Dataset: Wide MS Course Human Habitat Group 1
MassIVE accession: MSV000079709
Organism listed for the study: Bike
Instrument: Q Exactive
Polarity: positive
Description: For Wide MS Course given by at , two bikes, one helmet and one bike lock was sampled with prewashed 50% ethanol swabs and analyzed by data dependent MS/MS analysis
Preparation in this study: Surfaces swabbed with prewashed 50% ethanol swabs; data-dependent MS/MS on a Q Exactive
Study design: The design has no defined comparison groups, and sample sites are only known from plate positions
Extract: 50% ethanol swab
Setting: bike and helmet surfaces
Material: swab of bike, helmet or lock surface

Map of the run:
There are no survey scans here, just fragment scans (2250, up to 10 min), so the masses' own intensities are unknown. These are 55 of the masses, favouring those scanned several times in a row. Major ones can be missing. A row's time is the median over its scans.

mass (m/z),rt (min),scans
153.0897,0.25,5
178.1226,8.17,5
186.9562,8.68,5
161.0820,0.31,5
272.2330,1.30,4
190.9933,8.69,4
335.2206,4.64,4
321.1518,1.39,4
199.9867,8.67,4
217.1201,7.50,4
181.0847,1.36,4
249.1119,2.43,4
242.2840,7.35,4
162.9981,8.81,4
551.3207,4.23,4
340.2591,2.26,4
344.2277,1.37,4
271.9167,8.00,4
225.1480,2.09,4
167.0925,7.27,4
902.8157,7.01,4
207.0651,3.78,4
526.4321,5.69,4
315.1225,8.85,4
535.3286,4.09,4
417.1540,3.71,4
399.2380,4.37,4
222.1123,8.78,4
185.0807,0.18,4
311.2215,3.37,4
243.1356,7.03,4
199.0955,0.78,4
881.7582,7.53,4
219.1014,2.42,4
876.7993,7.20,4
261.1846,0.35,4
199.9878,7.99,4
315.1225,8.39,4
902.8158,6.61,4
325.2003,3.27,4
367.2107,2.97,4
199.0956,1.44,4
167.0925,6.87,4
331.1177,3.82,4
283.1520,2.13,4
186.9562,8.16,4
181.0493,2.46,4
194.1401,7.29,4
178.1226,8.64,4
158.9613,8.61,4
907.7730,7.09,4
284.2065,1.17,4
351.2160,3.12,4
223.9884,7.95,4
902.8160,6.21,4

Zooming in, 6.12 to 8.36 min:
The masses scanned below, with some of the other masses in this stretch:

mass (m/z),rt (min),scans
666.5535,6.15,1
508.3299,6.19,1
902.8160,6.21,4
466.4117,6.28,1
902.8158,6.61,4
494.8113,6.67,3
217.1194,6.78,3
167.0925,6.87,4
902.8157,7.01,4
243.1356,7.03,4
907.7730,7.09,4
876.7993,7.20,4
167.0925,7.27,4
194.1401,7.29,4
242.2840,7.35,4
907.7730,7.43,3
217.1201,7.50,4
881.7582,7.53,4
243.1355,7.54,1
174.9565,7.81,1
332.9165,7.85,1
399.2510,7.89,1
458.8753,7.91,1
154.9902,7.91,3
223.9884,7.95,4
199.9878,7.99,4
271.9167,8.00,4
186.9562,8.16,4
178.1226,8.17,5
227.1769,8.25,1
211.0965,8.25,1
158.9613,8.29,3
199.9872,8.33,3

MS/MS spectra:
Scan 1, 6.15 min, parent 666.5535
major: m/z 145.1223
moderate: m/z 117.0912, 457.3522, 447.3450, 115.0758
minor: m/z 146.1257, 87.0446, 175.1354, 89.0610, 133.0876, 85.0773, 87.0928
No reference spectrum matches. No formula scored well. By mass alone: 117.0912 C6H13O2+, 115.0758 C6H11O2+, 87.0446 C4H7O2+.

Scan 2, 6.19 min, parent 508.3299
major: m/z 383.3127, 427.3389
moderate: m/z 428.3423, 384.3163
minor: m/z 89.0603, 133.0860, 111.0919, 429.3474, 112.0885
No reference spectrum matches. No formula scored well. By mass alone: 133.0860 C6H13O3+, 111.0919 C6H11N2+, 89.0603 C4H9O2+.

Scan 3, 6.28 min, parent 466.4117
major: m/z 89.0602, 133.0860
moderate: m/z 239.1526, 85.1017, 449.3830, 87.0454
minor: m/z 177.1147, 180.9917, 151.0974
Tentatively CCCCCCCCCCCCCCCOCCOCCOCCOCCOCCO or a related isomer (C25H52O6, [M+NH4]+). Confidence 0.53. Class: Organooxygen compounds.
Annotated peaks: 85.1017: C6H13+ | 151.0974: C6H15O4+ | 449.3830: C25H53O6+ loss of NH3

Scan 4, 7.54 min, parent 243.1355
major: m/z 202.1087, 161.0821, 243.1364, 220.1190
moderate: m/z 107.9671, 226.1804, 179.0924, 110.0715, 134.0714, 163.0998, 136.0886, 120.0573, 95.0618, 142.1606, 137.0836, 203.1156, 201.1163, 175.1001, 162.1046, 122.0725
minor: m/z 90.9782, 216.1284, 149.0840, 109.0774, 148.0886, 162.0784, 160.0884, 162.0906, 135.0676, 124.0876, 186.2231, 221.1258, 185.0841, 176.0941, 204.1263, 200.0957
Ion formula C12H15N6+; adduct and structure open. This ion alone may not settle the call.

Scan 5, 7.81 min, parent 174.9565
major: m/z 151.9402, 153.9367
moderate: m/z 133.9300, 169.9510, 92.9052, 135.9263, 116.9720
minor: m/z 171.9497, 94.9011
Likely inorganic or metal-containing ion. Confidence 0.80.

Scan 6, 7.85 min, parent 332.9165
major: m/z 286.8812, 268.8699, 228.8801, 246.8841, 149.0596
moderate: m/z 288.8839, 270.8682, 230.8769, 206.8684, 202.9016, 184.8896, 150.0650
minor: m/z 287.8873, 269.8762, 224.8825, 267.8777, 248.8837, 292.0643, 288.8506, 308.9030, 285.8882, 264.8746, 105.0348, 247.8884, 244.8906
Likely inorganic or metal-containing ion. Confidence 0.80.

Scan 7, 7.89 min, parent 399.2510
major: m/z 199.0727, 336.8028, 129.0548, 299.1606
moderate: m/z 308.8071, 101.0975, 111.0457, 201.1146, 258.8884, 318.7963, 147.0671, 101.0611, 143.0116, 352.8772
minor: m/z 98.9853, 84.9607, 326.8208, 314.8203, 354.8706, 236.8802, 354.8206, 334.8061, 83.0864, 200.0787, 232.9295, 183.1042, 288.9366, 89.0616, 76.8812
[M+H]+ of C18H39O7P; best candidate, uncertain: Tri(butoxyethyl)phosphate, CCCCOCCOP(=O)(OCCOCCCC)OCCOCCCC.

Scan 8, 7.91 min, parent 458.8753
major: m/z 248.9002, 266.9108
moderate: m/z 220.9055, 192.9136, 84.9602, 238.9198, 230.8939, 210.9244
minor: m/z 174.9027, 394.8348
Likely inorganic or metal-containing ion. Confidence 0.80.

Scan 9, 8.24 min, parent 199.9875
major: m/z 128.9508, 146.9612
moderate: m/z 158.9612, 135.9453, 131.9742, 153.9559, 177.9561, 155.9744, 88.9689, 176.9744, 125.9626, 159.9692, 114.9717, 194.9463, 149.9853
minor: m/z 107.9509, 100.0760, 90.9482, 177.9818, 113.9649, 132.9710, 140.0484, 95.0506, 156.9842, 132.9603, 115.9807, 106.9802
Likely inorganic or metal-containing ion. Confidence 0.80.

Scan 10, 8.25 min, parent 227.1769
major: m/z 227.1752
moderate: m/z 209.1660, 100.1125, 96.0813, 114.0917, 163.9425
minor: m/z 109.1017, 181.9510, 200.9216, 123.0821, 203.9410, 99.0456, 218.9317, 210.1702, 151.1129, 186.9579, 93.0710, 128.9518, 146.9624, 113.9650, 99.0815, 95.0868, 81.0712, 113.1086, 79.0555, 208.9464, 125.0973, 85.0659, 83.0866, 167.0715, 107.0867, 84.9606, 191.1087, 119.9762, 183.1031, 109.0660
Ion formula probably C12H23N2O2+. Confidence 0.83.
Annotated peaks: 83.0866: C6H11+ loss of C6H12N2O2 | 93.0710: C7H9+ loss of C5H14N2O2 | 96.0813: C6H10N+ loss of C6H13NO2 | 99.0815: C6H11O+ loss of C6H12N2O | 100.1125: C6H14N+ loss of C6H9NO2 | 109.1017: C8H13+ loss of C4H10N2O2 | 114.0917: C6H12NO+ loss of C6H11NO | 151.1129: C10H15O+ loss of C2H8N2O | 209.1660: C12H21N2O+ loss of H2O | 227.1752: C12H23N2O2+ (precursor)

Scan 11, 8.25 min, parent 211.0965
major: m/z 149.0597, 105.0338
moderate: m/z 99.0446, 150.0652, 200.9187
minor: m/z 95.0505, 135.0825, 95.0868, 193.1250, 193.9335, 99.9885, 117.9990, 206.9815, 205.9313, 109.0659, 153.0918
[M+H]+ of C11H14O4; best candidate, uncertain: 2-(2-Hydroxyethoxy)ethyl benzoate, O=C(OCCOCCO)c1ccccc1. Confidence 0.56. Class: Benzene and substituted derivatives.
Possible structures for C11H14O4 [M+H]+ (probability): 2-(2-Hydroxyethoxy)ethyl benzoate, O=C(OCCOCCO)c1ccccc1 0.56 | not listed 0.44
Annotated peaks: 99.0446: C5H7O2+ loss of C6H8O2 | 105.0338: C7H5O+ loss of C4H10O3 | 149.0597: C9H9O2+ loss of C2H6O2 | 153.0918: C9H13O2+ loss of C2H2O2

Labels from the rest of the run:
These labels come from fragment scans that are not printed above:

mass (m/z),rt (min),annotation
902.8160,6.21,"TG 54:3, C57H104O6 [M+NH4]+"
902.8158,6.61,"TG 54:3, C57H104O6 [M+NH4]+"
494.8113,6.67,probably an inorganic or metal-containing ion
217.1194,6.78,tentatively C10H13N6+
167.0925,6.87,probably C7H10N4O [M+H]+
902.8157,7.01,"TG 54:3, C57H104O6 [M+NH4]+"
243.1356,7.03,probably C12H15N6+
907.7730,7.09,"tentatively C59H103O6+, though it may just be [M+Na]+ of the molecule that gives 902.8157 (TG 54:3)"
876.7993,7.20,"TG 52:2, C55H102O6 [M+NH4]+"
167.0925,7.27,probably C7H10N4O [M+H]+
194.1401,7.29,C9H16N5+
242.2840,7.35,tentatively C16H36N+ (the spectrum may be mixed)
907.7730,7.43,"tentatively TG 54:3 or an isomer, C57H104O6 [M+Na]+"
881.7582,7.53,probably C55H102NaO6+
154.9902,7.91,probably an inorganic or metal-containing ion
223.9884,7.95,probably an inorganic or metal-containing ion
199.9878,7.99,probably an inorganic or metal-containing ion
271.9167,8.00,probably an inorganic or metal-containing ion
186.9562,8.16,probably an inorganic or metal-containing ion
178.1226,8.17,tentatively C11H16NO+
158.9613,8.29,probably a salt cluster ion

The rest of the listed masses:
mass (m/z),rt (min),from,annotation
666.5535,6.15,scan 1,unknown
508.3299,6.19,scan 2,unknown
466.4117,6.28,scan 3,"tentatively CCCCCCCCCCCCCCCOCCOCCOCCOCCOCCO or an isomer, C25H52O6 [M+NH4]+, usually a lab contaminant"
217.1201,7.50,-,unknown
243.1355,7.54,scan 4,probably C12H15N6+
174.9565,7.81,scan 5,probably an inorganic or metal-containing ion
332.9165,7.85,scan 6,probably an inorganic or metal-containing ion
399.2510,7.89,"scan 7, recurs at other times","tentatively Tri(butoxyethyl)phosphate, C18H39O7P [M+H]+, usually a lab contaminant (perhaps background, or a peak's tail)"
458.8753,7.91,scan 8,probably an inorganic or metal-containing ion
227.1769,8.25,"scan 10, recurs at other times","tentatively C12H23N2O2+ (perhaps background, or a peak's tail)"
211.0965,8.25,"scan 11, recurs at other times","tentatively 2-(2-Hydroxyethoxy)ethyl benzoate, C11H14O4 [M+H]+, usually a lab contaminant (perhaps background, or a peak's tail)"
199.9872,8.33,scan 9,probably an inorganic or metal-containing ion